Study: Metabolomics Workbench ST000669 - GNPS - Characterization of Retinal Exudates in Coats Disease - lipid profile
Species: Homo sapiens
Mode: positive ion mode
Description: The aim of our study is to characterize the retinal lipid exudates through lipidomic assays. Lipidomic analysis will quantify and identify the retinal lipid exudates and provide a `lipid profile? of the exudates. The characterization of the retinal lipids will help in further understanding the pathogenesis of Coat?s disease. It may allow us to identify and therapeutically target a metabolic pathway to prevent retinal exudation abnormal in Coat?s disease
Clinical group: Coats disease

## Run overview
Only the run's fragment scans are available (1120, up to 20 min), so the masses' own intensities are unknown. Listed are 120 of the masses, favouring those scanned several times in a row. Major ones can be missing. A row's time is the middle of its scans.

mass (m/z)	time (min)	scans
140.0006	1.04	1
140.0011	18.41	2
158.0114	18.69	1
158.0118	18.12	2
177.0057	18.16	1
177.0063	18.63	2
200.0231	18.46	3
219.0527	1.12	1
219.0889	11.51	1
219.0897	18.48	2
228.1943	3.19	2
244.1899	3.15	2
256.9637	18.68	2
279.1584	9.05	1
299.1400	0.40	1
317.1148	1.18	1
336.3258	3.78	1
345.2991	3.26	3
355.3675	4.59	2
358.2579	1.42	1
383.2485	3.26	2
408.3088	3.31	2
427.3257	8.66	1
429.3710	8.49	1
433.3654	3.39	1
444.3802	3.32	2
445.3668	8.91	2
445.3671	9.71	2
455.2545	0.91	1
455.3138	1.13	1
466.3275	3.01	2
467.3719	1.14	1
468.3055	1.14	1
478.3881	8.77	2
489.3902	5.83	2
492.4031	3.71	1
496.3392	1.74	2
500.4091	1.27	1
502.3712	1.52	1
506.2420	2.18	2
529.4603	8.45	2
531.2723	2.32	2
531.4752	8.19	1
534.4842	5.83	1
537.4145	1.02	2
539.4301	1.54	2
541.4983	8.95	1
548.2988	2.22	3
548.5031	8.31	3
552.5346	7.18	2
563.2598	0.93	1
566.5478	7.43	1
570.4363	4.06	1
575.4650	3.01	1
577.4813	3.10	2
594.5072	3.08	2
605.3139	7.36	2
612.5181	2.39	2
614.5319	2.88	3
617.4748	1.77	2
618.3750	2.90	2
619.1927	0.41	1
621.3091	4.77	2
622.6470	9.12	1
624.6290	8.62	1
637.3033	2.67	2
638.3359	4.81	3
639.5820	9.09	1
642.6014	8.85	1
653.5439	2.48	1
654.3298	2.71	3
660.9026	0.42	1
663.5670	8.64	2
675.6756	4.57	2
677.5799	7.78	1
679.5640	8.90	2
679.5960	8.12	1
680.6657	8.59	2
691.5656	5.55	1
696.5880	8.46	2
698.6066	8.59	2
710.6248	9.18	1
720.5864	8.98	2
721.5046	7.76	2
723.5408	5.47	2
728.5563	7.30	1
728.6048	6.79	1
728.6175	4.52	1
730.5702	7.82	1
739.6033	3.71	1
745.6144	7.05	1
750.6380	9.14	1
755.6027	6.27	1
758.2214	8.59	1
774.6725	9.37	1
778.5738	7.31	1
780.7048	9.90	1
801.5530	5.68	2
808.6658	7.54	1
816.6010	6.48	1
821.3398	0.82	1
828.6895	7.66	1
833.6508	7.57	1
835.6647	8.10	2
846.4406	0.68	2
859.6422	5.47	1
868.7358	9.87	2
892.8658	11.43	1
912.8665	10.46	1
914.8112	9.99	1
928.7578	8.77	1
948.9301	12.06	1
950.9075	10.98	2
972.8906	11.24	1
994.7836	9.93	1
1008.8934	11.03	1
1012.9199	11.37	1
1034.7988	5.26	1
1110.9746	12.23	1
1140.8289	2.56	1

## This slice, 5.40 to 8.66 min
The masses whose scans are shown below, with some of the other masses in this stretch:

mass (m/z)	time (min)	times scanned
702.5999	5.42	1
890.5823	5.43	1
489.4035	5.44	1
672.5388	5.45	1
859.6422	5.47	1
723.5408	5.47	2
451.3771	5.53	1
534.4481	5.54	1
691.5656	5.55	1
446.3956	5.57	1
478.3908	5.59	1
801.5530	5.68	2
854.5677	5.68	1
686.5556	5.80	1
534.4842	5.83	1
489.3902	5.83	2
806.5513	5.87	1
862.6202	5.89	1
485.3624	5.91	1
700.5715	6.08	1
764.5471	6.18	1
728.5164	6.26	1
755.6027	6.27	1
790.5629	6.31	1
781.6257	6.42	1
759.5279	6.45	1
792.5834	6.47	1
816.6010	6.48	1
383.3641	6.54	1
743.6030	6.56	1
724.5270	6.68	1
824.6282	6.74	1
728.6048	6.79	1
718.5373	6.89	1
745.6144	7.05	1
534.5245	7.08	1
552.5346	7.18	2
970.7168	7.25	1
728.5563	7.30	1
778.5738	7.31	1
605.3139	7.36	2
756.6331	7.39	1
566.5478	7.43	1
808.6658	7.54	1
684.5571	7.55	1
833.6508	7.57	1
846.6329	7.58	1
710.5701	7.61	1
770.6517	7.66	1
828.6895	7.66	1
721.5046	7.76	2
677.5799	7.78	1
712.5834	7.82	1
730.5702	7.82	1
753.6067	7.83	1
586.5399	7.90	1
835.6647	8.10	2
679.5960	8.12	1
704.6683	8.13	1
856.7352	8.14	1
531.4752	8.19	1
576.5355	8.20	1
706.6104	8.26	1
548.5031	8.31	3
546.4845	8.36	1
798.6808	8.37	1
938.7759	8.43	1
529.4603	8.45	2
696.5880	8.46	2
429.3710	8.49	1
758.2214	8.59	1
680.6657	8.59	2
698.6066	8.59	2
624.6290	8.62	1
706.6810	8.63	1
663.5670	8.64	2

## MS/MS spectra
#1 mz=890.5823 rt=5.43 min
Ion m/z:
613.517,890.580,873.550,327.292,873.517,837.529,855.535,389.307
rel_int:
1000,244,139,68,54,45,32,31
Best ion formula, uncertain: C50H83NO10P+. The selected precursor is its M+2 isotope peak.

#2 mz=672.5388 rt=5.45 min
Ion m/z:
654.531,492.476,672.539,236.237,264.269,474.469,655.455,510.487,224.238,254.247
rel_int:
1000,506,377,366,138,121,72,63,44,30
Likely the lipid HexCer 32:1;O2 (C38H73NO8, [M+H]+).
Peak formulas, by exact mass:
- 224.238 C15H30N+
- 236.237 C16H30N+
- 264.269 C18H34N+
- 474.469 C32H60NO+
- 492.476 C32H62NO2+
- 510.487 C32H64NO3+
- 654.531 C38H72NO7+ (loss of H2O)
- 672.539 precursor

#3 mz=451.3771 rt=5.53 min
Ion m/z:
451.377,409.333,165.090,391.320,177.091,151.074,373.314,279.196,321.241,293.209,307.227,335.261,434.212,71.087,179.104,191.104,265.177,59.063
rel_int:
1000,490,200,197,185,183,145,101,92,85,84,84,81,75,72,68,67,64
Losses from the precursor: C3H6 to 409.333. Formula candidates: C28H51O4+ 0.77. If right, neutral C28H50O4, [M+H]+. Assuming C28H51O4+: fragment formulas: 409.333 C25H45O4+, 391.320 C25H43O3+, 321.241 C20H33O3+, 307.227 C19H31O3+, 293.209 C18H29O3+, 279.196 C17H27O3+, 177.091 C11H13O2+, 165.090 C10H13O2+, 151.074 C9H11O2+. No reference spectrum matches.

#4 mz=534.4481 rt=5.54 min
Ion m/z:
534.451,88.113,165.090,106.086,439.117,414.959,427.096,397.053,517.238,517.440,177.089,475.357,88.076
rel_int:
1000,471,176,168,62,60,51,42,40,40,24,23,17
Small ions: 106.086 C4H12NO2+. Formula candidates: C33H60NO4+ 0.09. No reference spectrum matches.

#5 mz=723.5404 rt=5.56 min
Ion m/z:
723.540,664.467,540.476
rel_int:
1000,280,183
A weak lead: SM 34:2;O2, C39H77N2O6P, [M+Na]+.
Peak formulas, by exact mass:
- 664.467 C36H68NNaO6P+ (loss of C3H9N)
- 723.540 precursor

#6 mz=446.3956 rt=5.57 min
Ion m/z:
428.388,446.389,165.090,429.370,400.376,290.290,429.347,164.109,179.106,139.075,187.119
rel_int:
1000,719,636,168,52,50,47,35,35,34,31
Losses from the precursor: NH3 to 429.370. Formula candidates: C29H52NO2+ 0.90. If right, neutral C29H51NO2, [M+H]+. Assuming C29H52NO2+: assigned product ions: 429.370 C29H49O2+, 428.388 C29H50NO+, 165.090 C10H13O2+. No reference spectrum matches.

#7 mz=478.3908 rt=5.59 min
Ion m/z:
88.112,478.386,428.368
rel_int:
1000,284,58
Small ions: 88.112 C5H14N+. Formula candidates: C26H56NO4S+ 0.12. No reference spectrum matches.

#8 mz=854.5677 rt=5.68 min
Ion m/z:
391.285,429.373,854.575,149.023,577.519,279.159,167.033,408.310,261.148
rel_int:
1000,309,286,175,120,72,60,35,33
Best ion formula, uncertain: C50H81NO8P+.
Peak formulas, by exact mass:
- 149.023 C8H5O3+
- 167.033 C8H7O4+
- 279.159 C16H23O4+
- 391.285 C24H39O4+
- 429.373 C29H49O2+
- 577.519 C37H69O4+
- 854.575 precursor

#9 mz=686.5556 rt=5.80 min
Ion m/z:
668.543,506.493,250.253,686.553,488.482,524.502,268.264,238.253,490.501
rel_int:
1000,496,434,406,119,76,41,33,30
A weak lead: HexCer 33:1;O2, C39H75NO8, [M+H]+.
Peak formulas, by exact mass:
- 250.253 C17H32N+
- 268.264 C17H34NO+
- 488.482 C33H62NO+
- 506.493 C33H64NO2+
- 524.502 C33H66NO3+
- 668.543 C39H74NO7+ (loss of H2O)
- 686.553 precursor

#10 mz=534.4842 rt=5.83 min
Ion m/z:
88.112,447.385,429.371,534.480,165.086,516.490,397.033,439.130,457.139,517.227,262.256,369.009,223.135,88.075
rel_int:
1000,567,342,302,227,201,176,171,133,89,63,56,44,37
Small ions: 88.112 C5H14N+. Formula candidates: C34H64NO3+ 0.16. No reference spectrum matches.

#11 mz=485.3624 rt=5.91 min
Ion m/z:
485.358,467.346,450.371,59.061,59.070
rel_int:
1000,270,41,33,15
Best ion formula, uncertain: C29H50NaO4+. This scan alone may not settle the call.
Peak formulas, by exact mass:
- 467.346 C29H48NaO3+ (loss of H2O)
- 485.358 precursor

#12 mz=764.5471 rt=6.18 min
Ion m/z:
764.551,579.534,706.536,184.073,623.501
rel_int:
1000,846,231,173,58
No confident formula. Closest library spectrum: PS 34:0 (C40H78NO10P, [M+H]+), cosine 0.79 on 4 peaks; too weak to name it.

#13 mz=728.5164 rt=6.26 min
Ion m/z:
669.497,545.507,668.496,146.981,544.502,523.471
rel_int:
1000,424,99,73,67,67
Ion formula C38H76NNaO8P+; adduct and structure open. Another ion of the same compound would help confirm this.

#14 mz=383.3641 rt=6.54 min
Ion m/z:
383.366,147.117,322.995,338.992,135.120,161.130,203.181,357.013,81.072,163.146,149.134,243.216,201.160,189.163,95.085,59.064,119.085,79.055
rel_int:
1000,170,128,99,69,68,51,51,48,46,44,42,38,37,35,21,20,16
Small ions: 147.117 C11H15+, 119.085 C9H11+, 95.085 C7H11+, 79.055 C6H7+. No confident formula. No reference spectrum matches.

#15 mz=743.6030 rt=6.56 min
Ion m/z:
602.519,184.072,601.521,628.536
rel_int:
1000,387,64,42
Formula candidates: C42H84N2O6P+ 0.18. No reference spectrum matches.

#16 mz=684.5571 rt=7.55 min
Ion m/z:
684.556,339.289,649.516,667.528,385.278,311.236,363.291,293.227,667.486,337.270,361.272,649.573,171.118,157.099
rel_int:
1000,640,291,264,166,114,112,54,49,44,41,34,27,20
C43H74NO5+; most likely C43H70O5 as [M+NH4]+. No structure assigned.
Peak formulas, by exact mass:
- 171.118 C13H15+
- 293.227 C22H29+
- 311.236 C22H31O+
- 339.289 C21H39O3+
- 361.272 C23H37O3+
- 649.516 C43H69O4+ (loss of H2O + NH3)
- 667.528 C43H71O5+ (loss of NH3)
- 684.556 precursor

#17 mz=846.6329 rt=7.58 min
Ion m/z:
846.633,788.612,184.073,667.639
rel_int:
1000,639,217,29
C50H89NO7P+; most likely C50H88NO7P as [M+H]+. No structure assigned.
Peak formulas, by exact mass:
- 184.073 C5H15NO4P+
- 667.639 C46H83O2+
- 788.612 C48H85O6P+•
- 846.633 precursor

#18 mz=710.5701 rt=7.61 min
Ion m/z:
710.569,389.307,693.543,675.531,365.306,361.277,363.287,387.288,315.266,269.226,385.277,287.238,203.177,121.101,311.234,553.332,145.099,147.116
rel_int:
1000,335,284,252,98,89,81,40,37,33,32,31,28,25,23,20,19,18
Ion formula C45H76NO5+; adduct and structure open.
Peak formulas, by exact mass:
- 121.101 C9H13+
- 147.116 C11H15+
- 269.226 C20H29+
- 287.238 C20H31O+
- 315.266 C22H35O+
- 361.277 C26H35N+•
- 363.287 C23H39O3+
- 365.306 C23H41O3+
- 387.288 C25H39O3+
- 675.531 C45H71O4+ (loss of H2O + NH3)
- 693.543 C45H73O5+ (loss of NH3)
- 710.569 precursor

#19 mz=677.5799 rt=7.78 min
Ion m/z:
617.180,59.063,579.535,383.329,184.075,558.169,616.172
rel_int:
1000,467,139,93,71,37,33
Best ion formula, uncertain: C41H77N2O5+. Another ion of the same compound would help confirm this.

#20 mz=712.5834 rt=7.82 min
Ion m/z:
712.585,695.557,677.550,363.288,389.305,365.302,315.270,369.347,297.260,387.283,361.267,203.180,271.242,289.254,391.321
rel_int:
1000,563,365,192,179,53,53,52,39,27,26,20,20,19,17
Lipid: DG 20:3_22:4 (C45H74O5, [M+NH4]+). Double-bond positions are not determined.
Peak formulas, by exact mass:
- 363.288 C23H39O3+
- 365.302 C23H41O3+
- 389.305 C25H41O3+
- 677.550 C45H73O4+ (loss of H2O + NH3)
- 695.557 C45H75O5+ (loss of NH3)
- 712.585 precursor

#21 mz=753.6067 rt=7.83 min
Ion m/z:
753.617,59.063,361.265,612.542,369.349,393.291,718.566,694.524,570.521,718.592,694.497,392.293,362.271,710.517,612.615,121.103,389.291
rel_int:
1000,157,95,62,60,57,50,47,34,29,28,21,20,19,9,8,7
Best ion formula, uncertain: C47H81N2O5+. Another ion of the same compound would help confirm this.

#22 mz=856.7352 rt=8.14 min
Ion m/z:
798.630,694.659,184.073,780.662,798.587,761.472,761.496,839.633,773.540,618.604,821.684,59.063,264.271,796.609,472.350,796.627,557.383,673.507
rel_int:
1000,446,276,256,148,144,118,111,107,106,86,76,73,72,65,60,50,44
Best ion formula, uncertain: C54H98NO6+.

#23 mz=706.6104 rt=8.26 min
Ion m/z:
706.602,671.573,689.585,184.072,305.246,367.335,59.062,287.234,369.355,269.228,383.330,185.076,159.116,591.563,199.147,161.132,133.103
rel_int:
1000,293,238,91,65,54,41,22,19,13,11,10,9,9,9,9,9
Losses from the precursor: NH3 to 689.585, H2O + NH3 to 671.573. No confident formula. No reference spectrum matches.

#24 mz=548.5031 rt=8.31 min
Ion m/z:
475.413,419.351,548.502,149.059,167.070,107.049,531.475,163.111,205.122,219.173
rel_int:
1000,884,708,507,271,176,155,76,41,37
Tentatively Irganox 1076, CCCCCCCCCCCCCCCCCCOC(=O)CCc1cc(C(C)(C)C)c(O)c(C(C)(C)C)c1 or a related isomer (C35H62O3, [M+NH4]+).
Peak formulas, by exact mass:
- 107.049 C7H7O+
- 149.059 C9H9O2+
- 163.111 C11H15O+
- 167.070 C9H11O3+
- 205.122 C13H17O2+
- 419.351 C27H47O3+
- 475.413 C31H55O3+ (loss of C4H11N)
- 531.475 C35H63O3+ (loss of NH3)
- 548.502 precursor

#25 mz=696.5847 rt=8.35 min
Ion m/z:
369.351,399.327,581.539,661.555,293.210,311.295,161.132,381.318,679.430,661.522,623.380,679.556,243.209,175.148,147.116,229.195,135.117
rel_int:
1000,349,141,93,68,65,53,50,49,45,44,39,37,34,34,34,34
Likely the lipid CE 18:3;O2 (C45H74O4, [M+NH4]+).
Peak formulas, by exact mass:
- 161.132 C12H17+
- 293.210 C18H29O3+
- 311.295 C20H39O2+
- 369.351 C27H45+
- 399.327 C27H43O2+
- 661.555 C45H73O3+ (loss of H2O + NH3)

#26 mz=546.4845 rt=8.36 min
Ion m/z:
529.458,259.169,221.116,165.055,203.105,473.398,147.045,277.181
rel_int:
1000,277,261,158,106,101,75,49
Tentatively CCCCCCCCCCCCCCCCCCOC(=O)C=Cc1cc(C(C)(C)C)c(O)c(C(C)(C)C)c1 or a related isomer (C35H60O3, [M+NH4]+).
Peak formulas, by exact mass:
- 165.055 C9H9O3+
- 203.105 C13H15O2+
- 221.116 C13H17O3+
- 259.169 C17H23O2+
- 277.181 C17H25O3+
- 473.398 C31H53O3+ (loss of C4H11N)
- 529.458 C35H61O3+ (loss of NH3)

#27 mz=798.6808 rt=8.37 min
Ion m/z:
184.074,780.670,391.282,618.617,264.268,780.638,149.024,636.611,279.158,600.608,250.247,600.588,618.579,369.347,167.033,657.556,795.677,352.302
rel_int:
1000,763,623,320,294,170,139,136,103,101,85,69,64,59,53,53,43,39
Losses from the precursor: H2O to 780.670, C6H12O6 to 618.617. No confident formula. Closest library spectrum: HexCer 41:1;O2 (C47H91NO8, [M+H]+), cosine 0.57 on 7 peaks; too weak to name it.

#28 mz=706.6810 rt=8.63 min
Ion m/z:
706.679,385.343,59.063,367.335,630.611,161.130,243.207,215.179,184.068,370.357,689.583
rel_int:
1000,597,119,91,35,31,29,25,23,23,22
Formula candidates: C44H88N3O3+ 0.34. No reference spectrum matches.

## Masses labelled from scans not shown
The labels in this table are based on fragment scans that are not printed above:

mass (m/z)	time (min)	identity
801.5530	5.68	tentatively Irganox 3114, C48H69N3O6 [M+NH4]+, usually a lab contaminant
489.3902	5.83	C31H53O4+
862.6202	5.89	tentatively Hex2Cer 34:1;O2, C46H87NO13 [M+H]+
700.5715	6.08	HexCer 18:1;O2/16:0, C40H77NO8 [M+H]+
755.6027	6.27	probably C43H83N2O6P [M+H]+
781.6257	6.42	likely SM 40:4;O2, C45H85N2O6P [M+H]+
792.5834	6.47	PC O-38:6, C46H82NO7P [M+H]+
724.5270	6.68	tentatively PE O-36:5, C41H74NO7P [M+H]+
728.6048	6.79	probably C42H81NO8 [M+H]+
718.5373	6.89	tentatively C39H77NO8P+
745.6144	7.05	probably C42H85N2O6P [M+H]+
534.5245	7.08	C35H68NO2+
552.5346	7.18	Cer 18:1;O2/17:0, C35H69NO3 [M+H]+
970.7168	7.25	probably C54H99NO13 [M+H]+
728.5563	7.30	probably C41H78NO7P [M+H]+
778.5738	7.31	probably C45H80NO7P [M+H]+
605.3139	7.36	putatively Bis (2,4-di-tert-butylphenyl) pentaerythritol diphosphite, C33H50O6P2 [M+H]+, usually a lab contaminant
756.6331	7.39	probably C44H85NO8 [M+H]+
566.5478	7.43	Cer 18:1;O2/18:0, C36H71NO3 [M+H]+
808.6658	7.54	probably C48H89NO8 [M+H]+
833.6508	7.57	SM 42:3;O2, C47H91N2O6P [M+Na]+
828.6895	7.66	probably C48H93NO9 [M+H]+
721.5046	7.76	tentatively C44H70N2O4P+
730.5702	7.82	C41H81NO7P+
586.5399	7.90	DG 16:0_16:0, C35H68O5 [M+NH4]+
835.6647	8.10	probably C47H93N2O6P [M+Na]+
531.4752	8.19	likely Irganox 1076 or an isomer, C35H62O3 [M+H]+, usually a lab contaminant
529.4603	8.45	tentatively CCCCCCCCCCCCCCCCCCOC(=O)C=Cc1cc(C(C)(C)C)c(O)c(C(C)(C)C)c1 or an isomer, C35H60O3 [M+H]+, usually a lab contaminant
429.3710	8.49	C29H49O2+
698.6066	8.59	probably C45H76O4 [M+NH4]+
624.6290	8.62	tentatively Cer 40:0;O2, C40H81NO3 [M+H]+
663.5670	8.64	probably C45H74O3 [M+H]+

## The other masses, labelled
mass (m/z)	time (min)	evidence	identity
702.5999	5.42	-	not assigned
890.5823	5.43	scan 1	perhaps an isotope peak of C50H83NO10P+
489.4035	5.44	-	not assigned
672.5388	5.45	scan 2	likely HexCer 32:1;O2, C38H73NO8 [M+H]+
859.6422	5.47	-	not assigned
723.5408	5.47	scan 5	tentatively SM 34:2;O2, C39H77N2O6P [M+Na]+
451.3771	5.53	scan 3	not assigned
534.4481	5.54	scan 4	not assigned
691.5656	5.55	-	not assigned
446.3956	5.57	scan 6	not assigned
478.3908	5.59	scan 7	not assigned
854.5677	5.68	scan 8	tentatively C50H81NO8P+
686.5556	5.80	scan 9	tentatively HexCer 33:1;O2, C39H75NO8 [M+H]+
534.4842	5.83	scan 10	not assigned
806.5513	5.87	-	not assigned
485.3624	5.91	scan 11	tentatively C29H50NaO4+
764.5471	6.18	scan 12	not assigned
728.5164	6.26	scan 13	probably C38H76NNaO8P+
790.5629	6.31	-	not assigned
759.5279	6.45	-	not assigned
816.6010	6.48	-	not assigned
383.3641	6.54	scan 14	not assigned
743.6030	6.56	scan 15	not assigned
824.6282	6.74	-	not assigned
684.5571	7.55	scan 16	probably C43H70O5 [M+NH4]+
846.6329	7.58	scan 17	probably C50H88NO7P [M+H]+
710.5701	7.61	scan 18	C45H76NO5+
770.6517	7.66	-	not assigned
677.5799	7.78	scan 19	tentatively C41H77N2O5+
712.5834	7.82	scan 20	DG 20:3_22:4, C45H74O5 [M+NH4]+
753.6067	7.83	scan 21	tentatively C47H81N2O5+
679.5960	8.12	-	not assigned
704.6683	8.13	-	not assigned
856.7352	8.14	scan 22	tentatively C54H98NO6+
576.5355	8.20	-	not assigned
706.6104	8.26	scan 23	not assigned
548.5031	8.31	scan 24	tentatively Irganox 1076 or an isomer, C35H62O3 [M+NH4]+, usually a lab contaminant
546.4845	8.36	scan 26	tentatively CCCCCCCCCCCCCCCCCCOC(=O)C=Cc1cc(C(C)(C)C)c(O)c(C(C)(C)C)c1 or an isomer, C35H60O3 [M+NH4]+, usually a lab contaminant
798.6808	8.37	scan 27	not assigned
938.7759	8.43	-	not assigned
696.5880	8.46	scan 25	likely CE 18:3;O2, C45H74O4 [M+NH4]+
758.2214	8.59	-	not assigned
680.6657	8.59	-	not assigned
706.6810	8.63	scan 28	not assigned